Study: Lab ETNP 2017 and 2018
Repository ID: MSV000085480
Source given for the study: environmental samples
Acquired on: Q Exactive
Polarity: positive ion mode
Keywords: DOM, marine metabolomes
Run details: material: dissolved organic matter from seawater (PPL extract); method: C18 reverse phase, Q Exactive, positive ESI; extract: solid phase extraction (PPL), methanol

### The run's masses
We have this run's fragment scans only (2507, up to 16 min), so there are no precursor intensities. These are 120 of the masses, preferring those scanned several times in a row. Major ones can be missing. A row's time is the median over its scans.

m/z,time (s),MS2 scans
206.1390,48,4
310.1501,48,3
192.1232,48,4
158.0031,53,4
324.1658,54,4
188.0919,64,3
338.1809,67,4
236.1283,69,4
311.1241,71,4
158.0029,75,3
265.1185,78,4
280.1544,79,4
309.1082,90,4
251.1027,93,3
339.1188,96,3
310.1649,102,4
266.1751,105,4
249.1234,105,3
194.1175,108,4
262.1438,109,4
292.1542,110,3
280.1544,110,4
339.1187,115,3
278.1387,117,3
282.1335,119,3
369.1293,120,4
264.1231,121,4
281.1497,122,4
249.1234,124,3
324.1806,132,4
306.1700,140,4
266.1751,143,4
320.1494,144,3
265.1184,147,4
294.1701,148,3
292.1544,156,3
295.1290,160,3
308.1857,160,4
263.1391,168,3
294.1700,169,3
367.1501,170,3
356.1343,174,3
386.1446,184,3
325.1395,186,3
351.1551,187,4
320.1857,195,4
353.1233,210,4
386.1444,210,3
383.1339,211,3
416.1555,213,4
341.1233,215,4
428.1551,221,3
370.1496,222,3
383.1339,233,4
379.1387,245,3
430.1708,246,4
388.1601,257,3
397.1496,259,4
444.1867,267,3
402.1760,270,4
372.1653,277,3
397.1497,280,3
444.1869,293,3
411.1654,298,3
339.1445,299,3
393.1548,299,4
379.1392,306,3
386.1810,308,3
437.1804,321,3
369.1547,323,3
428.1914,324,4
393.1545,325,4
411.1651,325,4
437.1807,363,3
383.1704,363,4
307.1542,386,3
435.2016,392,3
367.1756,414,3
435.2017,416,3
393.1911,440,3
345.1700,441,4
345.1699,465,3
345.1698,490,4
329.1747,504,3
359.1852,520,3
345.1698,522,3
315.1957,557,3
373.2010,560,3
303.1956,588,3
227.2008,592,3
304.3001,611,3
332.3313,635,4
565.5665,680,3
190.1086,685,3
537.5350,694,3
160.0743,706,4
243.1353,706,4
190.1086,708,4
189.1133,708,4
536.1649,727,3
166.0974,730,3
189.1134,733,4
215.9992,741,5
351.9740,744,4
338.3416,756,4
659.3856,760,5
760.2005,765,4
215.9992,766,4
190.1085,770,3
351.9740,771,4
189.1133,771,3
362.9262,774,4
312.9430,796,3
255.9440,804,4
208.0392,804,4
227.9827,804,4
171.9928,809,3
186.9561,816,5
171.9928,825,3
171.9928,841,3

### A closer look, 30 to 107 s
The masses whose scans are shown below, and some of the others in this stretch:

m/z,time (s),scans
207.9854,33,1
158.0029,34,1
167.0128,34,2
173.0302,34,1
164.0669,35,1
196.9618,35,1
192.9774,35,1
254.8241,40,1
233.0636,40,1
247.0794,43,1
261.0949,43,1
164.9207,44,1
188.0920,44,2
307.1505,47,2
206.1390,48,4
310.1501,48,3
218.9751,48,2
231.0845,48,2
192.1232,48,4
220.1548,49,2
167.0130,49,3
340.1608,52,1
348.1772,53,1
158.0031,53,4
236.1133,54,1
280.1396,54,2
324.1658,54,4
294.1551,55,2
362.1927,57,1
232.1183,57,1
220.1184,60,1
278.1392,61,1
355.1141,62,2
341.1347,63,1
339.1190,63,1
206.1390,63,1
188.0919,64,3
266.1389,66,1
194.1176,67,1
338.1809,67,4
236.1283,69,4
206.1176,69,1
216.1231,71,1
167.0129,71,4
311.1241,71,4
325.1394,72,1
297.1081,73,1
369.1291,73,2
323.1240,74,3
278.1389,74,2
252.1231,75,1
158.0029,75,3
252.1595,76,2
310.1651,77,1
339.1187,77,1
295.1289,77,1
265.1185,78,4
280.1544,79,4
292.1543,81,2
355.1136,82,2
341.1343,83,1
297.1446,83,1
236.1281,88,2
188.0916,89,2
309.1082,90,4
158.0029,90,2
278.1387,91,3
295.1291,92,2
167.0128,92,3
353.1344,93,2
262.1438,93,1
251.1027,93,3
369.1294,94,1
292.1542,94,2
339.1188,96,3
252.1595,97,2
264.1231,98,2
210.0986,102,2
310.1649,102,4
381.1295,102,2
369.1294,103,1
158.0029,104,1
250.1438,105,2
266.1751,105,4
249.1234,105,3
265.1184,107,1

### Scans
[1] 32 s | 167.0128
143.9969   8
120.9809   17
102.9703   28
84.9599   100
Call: Likely inorganic or metal-containing ion. Confidence 0.80.

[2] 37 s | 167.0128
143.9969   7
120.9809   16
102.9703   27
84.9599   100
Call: Likely inorganic or metal-containing ion. Confidence 0.80.

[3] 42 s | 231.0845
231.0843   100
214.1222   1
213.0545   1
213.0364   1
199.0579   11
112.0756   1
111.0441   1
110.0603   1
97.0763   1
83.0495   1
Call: Tentative composition C8H16NaO6+. Confidence 0.54.
Peak assignments:
83.0495 = C5H7O+
111.0441 = C6H7O2+
199.0579 = C7H12NaO5+ (loss of CH4O)
231.0843 = C8H16NaO6+ precursor

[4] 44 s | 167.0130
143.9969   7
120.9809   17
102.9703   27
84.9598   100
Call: Likely inorganic or metal-containing ion. Confidence 0.80.

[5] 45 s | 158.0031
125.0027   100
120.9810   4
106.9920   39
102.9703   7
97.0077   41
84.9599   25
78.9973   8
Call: Likely calcium adduct ion: CaC6H4N3+. Confidence 0.67.

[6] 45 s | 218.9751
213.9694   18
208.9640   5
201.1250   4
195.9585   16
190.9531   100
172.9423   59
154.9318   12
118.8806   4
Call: Likely inorganic or metal-containing ion. Confidence 0.80.

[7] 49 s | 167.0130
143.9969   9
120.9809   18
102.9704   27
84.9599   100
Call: Likely inorganic or metal-containing ion. Confidence 0.80.

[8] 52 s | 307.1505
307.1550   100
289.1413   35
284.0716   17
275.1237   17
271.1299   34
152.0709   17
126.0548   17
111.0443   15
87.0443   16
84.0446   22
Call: Precursor loses CH4O to 275.1237, 2 H2O to 271.1299. By mass alone: 126.0548 C6H8NO2+, 111.0443 C6H7O2+, 87.0443 C4H7O2+, 84.0446 C4H6NO+. Commonly read as 84.0446 (glutamate or glutamine fragment), though other structures fit. Ranked ion formulas (unconfirmed): C13H27N2O2S2+ 0.10.

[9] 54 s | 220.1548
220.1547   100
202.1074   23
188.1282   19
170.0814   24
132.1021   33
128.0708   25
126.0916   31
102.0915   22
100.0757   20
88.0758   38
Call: Ion C10H22NO4+, likely [M+H]+ of C10H21NO4; structure open. Confidence 0.85.
Peak assignments:
88.0758 = C4H10NO+
100.0757 = C5H10NO+
102.0915 = C5H12NO+
126.0916 = C7H12NO+
132.1021 = C6H14NO2+ (loss of C4H8O2)
188.1282 = C9H18NO3+ (loss of CH4O)
220.1547 = C10H22NO4+ precursor

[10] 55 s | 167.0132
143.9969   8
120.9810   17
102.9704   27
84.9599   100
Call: Likely inorganic or metal-containing ion. Confidence 0.80.

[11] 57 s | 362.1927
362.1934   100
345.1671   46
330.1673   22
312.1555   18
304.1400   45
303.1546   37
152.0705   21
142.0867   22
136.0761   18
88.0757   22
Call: Composition C15H28N3O7+; not identified further. Confidence 0.97.
Peak assignments:
88.0757 = C4H10NO+
136.0761 = C8H10NO+
142.0867 = C7H12NO2+
152.0705 = C8H10NO2+
303.1546 = C13H23N2O6+ (loss of C2H5NO)
304.1400 = C13H22NO7+ (loss of C2H6N2)
312.1555 = C14H22N3O5+
330.1673 = C14H24N3O6+ (loss of CH4O)
345.1671 = C15H25N2O7+ (loss of NH3)
362.1934 = C15H28N3O7+ precursor

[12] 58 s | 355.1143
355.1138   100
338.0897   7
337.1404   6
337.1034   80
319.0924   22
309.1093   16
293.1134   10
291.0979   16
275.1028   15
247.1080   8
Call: Ion C15H19N2O8+, likely [M+H]+ of C15H18N2O8; structure open. Confidence 0.87.
Peak assignments:
247.1080 = C13H15N2O3+
275.1028 = C14H15N2O4+ (loss of CH4O4)
291.0979 = C14H15N2O5+ (loss of CH2O2 + H2O)
293.1134 = C14H17N2O5+ (loss of CH2O3)
309.1093 = C14H17N2O6+ (loss of CH2O2)
319.0924 = C15H15N2O6+ (loss of 2 H2O)
337.1034 = C15H17N2O7+ (loss of H2O)
355.1138 = C15H19N2O8+ precursor
Possible structures for C15H18N2O8 [M+H]+ (probability):
0.08 O=C(O)CCCC(NC=CC1=CC(C(=O)O)=NC(C(=O)O)C1)C(=O)O (in silico)
0.04 Nc1c(CC(=O)O)c(N)c(CC(=O)O)c(CC(=O)O)c1CCC(=O)O
0.03 Nc1c(CCC(=O)O)c(CC(=O)O)c(N)c(CC(=O)O)c1CC(=O)O
0.85 other

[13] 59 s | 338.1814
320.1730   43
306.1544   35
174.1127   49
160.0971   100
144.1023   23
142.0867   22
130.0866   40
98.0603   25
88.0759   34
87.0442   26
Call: Ion C14H28NO8+, likely [M+H]+ of C14H27NO8; structure open. Confidence 0.87.
Peak assignments:
87.0442 = C4H7O2+
88.0759 = C4H10NO+
98.0603 = C5H8NO+
130.0866 = C6H12NO2+
142.0867 = C7H12NO2+
144.1023 = C7H14NO2+
160.0971 = C7H14NO3+
174.1127 = C8H16NO3+
306.1544 = C13H24NO7+ (loss of CH4O)

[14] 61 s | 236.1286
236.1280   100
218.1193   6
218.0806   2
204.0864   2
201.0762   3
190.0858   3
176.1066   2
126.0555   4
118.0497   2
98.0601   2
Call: Composition C13H18NO3+; not identified further. Confidence 0.99.
Peak assignments:
98.0601 = C5H8NO+
118.0497 = C4H8NO3+
126.0555 = C6H8NO2+
176.1066 = C11H14NO+ (loss of C2H4O2)
190.0858 = C11H12NO2+ (loss of C2H6O)
236.1280 = C13H18NO3+ precursor

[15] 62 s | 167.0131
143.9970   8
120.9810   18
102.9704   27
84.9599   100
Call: Likely inorganic or metal-containing ion. Confidence 0.80.

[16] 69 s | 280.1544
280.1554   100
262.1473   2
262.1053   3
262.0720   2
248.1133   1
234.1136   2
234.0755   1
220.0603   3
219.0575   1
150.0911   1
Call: Tentative composition C15H22NO4+.

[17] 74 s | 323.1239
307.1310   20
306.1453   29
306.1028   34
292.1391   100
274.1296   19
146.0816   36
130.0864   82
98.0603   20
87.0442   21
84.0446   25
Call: Composition C15H19N2O6+; not identified further. This scan alone may not settle the call. Confidence 0.98.
Peak assignments:
84.0446 = C4H6NO+
87.0442 = C4H7O2+
98.0603 = C5H8NO+
130.0864 = C6H12NO2+
146.0816 = C6H12NO3+

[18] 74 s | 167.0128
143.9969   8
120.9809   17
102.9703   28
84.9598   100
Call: Likely inorganic or metal-containing ion. Confidence 0.80.

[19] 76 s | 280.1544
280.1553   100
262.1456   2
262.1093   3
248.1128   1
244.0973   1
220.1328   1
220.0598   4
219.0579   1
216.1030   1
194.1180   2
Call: Tentative composition C15H22NO4+. Confidence 0.80.
Peak assignments:
194.1180 = C11H16NO2+ (loss of C4H6O2)
216.1030 = C13H14NO2+
220.1328 = C13H18NO2+ (loss of C2H4O2)
280.1553 = C15H22NO4+ precursor

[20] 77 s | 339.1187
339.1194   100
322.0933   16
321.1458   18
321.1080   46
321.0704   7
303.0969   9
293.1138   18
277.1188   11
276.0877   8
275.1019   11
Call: Ion C15H19N2O7+, likely [M+H]+ of C15H18N2O7; structure open. Confidence 0.84.
Peak assignments:
275.1019 = C14H15N2O4+ (loss of CH2O2 + H2O)
276.0877 = C14H14NO5+ (loss of CH5NO2)
277.1188 = C14H17N2O4+ (loss of CH2O3)
293.1138 = C14H17N2O5+ (loss of CH2O2)
303.0969 = C15H15N2O5+ (loss of 2 H2O)
321.1080 = C15H17N2O6+ (loss of H2O)
322.0933 = C15H16NO7+ (loss of NH3)
339.1194 = C15H19N2O7+ precursor

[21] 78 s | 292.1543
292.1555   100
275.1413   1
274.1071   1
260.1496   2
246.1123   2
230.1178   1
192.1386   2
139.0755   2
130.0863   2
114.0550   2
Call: Ion C16H22NO4+, likely [M+H]+ of C16H21NO4; structure open. Confidence 0.81.
Peak assignments:
114.0550 = C5H8NO2+
130.0863 = C6H12NO2+
139.0755 = C8H11O2+
192.1386 = C12H18NO+
230.1178 = C14H16NO2+ (loss of C2H6O2)
246.1123 = C14H16NO3+ (loss of C2H6O)
292.1555 = C16H22NO4+ precursor

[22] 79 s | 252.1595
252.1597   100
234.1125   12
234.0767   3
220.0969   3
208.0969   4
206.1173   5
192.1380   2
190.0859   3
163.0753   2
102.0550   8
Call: Tentative composition C14H22NO3+. Confidence 0.90.
Peak assignments:
102.0550 = C4H8NO2+
163.0753 = C10H11O2+ (loss of C4H11NO)
190.0859 = C11H12NO2+
192.1380 = C12H18NO+ (loss of C2H4O2)
206.1173 = C12H16NO2+ (loss of C2H6O)
208.0969 = C11H14NO3+ (loss of C3H8)
252.1597 = C14H22NO3+ precursor

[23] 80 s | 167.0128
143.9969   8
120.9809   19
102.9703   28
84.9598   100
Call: Likely inorganic or metal-containing ion. Confidence 0.80.

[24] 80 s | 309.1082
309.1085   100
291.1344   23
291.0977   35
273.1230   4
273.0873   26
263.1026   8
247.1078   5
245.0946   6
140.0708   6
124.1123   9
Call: Ion C14H17N2O6+, likely [M+H]+ of C14H16N2O6; structure open. Confidence 0.86.
Peak assignments:
124.1123 = C8H14N+
140.0708 = C7H10NO2+
247.1078 = C13H15N2O3+ (loss of CH2O3)
263.1026 = C13H15N2O4+ (loss of CH2O2)
273.0873 = C14H13N2O4+ (loss of 2 H2O)
291.0977 = C14H15N2O5+ (loss of H2O)
309.1085 = C14H17N2O6+ precursor

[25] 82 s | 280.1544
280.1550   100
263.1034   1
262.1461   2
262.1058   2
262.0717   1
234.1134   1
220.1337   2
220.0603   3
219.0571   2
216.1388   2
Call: Tentative composition C15H22NO4+.

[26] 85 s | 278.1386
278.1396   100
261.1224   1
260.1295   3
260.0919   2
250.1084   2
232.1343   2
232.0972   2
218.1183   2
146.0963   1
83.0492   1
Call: Composition C15H20NO4+; not identified further. Confidence 1.00.
Peak assignments:
83.0492 = C5H7O+
146.0963 = C10H12N+
218.1183 = C13H16NO2+ (loss of C2H4O2)
232.0972 = C13H14NO3+ (loss of C2H6O)
232.1343 = C14H18NO2+ (loss of CH2O2)
250.1084 = C13H16NO4+ (loss of C2H4)
278.1396 = C15H20NO4+ precursor

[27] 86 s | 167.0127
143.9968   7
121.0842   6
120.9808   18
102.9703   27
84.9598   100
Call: Likely inorganic or metal-containing ion. Confidence 0.80.

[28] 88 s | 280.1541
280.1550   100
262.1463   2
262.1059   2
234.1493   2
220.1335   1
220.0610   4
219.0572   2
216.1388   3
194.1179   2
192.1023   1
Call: Tentative composition C15H22NO4+. Confidence 0.76.
Peak assignments:
192.1023 = C11H14NO2+ (loss of C4H8O2)
194.1179 = C11H16NO2+ (loss of C4H6O2)
216.1388 = C14H18NO+ (loss of CH2O2 + H2O)
220.1335 = C13H18NO2+ (loss of C2H4O2)
234.1493 = C14H20NO2+ (loss of CH2O2)
280.1550 = C15H22NO4+ precursor

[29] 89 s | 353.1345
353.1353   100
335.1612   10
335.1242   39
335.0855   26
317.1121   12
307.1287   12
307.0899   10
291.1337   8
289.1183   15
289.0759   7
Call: Composition C16H21N2O7+; not identified further. This scan alone may not settle the call. Confidence 0.91.
Peak assignments:
289.1183 = C15H17N2O4+ (loss of CH2O2 + H2O)
291.1337 = C15H19N2O4+ (loss of CH2O3)
307.1287 = C15H19N2O5+ (loss of CH2O2)
335.1242 = C16H19N2O6+ (loss of H2O)
353.1353 = C16H21N2O7+ precursor

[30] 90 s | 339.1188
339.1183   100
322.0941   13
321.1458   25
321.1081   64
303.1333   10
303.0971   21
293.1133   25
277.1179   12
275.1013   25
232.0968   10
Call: Ion C15H19N2O7+, likely [M+H]+ of C15H18N2O7; structure open. Confidence 0.86.
Peak assignments:
232.0968 = C13H14NO3+
277.1179 = C14H17N2O4+ (loss of CH2O3)
293.1133 = C14H17N2O5+ (loss of CH2O2)
303.0971 = C15H15N2O5+ (loss of 2 H2O)
321.1081 = C15H17N2O6+ (loss of H2O)
339.1183 = C15H19N2O7+ precursor

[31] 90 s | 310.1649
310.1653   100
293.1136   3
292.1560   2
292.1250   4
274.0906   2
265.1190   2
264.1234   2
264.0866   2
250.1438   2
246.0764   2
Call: Composition C16H24NO5+; not identified further. This ion alone may not settle the call.

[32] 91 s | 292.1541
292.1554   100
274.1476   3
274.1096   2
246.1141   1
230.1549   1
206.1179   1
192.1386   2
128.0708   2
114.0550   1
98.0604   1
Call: Composition C16H22NO4+; not identified further. Confidence 0.98.
Peak assignments:
98.0604 = C5H8NO+
114.0550 = C5H8NO2+
128.0708 = C6H10NO2+
192.1386 = C12H18NO+
206.1179 = C12H16NO2+ (loss of C4H6O2)
230.1549 = C15H20NO+ (loss of CH2O3)
292.1554 = C16H22NO4+ precursor

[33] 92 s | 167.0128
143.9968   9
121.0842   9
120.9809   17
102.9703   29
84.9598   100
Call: Likely inorganic or metal-containing ion. Confidence 0.80.

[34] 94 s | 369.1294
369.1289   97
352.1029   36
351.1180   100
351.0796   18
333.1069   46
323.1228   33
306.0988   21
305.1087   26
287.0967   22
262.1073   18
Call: Tentative composition C16H21N2O8+. This scan alone may not settle the call. Confidence 0.87.
Peak assignments:
262.1073 = C14H16NO4+
323.1228 = C15H19N2O6+ (loss of CH2O2)
351.1180 = C16H19N2O7+ (loss of H2O)
352.1029 = C16H18NO8+ (loss of NH3)
369.1289 = C16H21N2O8+ precursor

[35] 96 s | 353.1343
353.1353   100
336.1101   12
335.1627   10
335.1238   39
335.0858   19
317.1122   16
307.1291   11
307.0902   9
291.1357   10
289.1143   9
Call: Tentative composition C16H21N2O7+. Confidence 0.75.
Peak assignments:
307.1291 = C15H19N2O5+ (loss of CH2O2)
317.1122 = C16H17N2O5+ (loss of 2 H2O)
335.1238 = C16H19N2O6+ (loss of H2O)
353.1353 = C16H21N2O7+ precursor

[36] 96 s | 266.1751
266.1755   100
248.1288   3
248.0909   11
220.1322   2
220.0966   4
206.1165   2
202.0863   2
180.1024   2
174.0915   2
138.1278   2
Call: Composition C15H24NO3+; not identified further. This scan alone may not settle the call.

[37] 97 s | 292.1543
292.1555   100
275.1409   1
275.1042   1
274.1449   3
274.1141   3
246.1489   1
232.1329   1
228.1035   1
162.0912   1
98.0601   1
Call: Ion C16H22NO4+, likely [M+H]+ of C16H21NO4; structure open. Confidence 0.81.
Peak assignments:
98.0601 = C5H8NO+
162.0912 = C10H12NO+
232.1329 = C14H18NO2+ (loss of C2H4O2)
246.1489 = C15H20NO2+ (loss of CH2O2)
274.1449 = C16H20NO3+ (loss of H2O)
292.1555 = C16H22NO4+ precursor
Possible structures for C16H21NO4 [M+H]+ (probability):
0.10 4-cyano-4-(3,4-dimethoxyphenyl)-5-methylhexanoic acid, COc1ccc(C(C#N)(CCC(=O)O)C(C)C)cc1OC
0.03 CCCCN1C(=O)C(O)C(C=O)C1c1ccc(OC)cc1
0.87 other

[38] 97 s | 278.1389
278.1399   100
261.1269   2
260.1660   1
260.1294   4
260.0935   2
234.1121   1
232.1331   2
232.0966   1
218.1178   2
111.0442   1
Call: Composition C15H20NO4+; not identified further. Confidence 0.99.
Peak assignments:
111.0442 = C6H7O2+
218.1178 = C13H16NO2+ (loss of C2H4O2)
232.0966 = C13H14NO3+ (loss of C2H6O)
232.1331 = C14H18NO2+ (loss of CH2O2)
234.1121 = C13H16NO3+ (loss of C2H4O)
278.1399 = C15H20NO4+ precursor

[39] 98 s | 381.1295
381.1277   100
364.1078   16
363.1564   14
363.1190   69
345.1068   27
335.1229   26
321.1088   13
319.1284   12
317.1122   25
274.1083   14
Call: Tentative composition C17H21N2O8+. This scan alone may not settle the call. Confidence 0.75.
Peak assignments:
274.1083 = C15H16NO4+
319.1284 = C16H19N2O5+ (loss of CH2O3)
321.1088 = C15H17N2O6+ (loss of C2H4O2)
335.1229 = C16H19N2O6+ (loss of CH2O2)
363.1190 = C17H19N2O7+ (loss of H2O)
381.1277 = C17H21N2O8+ precursor

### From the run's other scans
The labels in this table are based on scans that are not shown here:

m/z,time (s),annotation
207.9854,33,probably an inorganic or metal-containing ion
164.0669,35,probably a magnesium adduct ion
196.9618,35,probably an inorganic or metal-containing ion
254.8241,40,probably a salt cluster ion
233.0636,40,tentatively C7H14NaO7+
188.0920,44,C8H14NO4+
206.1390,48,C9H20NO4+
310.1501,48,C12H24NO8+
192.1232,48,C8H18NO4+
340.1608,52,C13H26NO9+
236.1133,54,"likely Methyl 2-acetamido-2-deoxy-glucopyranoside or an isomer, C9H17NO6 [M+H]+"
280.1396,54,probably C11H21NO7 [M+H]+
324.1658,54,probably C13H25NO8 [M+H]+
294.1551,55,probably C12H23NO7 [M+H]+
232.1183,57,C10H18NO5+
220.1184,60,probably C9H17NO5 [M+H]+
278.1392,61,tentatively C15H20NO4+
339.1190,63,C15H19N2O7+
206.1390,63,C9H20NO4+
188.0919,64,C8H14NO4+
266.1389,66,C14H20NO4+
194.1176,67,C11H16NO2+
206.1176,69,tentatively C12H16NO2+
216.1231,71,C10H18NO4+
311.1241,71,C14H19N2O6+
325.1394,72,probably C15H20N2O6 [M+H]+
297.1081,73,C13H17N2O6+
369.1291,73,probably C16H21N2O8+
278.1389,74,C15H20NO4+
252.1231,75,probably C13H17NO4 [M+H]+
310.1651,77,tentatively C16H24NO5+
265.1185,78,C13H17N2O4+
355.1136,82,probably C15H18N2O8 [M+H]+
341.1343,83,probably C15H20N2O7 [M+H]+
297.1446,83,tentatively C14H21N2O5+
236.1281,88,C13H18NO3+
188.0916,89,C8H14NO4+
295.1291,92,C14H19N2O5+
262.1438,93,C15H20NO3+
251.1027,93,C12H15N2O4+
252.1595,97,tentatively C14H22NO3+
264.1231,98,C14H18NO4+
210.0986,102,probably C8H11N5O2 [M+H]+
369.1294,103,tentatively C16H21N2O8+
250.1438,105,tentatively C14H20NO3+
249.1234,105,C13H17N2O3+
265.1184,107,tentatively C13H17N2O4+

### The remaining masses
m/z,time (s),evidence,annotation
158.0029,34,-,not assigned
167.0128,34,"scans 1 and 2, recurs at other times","probably an inorganic or metal-containing ion (perhaps background, or a peak's tail)"
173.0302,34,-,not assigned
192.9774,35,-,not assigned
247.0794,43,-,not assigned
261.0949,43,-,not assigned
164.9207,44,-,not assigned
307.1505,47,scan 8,not assigned
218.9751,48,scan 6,probably an inorganic or metal-containing ion
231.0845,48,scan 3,tentatively C8H16NaO6+
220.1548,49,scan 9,probably C10H21NO4 [M+H]+
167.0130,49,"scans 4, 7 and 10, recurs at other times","probably an inorganic or metal-containing ion (perhaps background, or a peak's tail)"
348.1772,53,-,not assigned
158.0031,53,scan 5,probably a calcium adduct ion
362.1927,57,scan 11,C15H28N3O7+
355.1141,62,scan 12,probably C15H18N2O8 [M+H]+
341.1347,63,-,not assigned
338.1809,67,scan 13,probably C14H27NO8 [M+H]+
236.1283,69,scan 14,C13H18NO3+
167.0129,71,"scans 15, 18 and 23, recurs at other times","probably an inorganic or metal-containing ion (perhaps background, or a peak's tail)"
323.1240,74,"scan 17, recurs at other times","probably C15H19N2O6+ (perhaps background, or a peak's tail)"
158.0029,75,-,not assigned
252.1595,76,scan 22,tentatively C14H22NO3+
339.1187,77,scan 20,probably C15H18N2O7 [M+H]+
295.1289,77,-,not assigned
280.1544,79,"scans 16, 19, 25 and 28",tentatively C15H22NO4+
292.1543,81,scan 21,probably C16H21NO4 [M+H]+
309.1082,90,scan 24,probably C14H16N2O6 [M+H]+
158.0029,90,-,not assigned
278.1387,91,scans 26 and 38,C15H20NO4+
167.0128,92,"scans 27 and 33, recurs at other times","probably an inorganic or metal-containing ion (perhaps background, or a peak's tail)"
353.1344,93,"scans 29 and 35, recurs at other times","probably C16H21N2O7+ (perhaps background, or a peak's tail)"
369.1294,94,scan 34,tentatively C16H21N2O8+
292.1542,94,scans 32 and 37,probably C16H21NO4 [M+H]+
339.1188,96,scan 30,probably C15H18N2O7 [M+H]+
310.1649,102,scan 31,probably C16H24NO5+
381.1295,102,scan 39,tentatively C17H21N2O8+
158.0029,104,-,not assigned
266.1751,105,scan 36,probably C15H24NO3+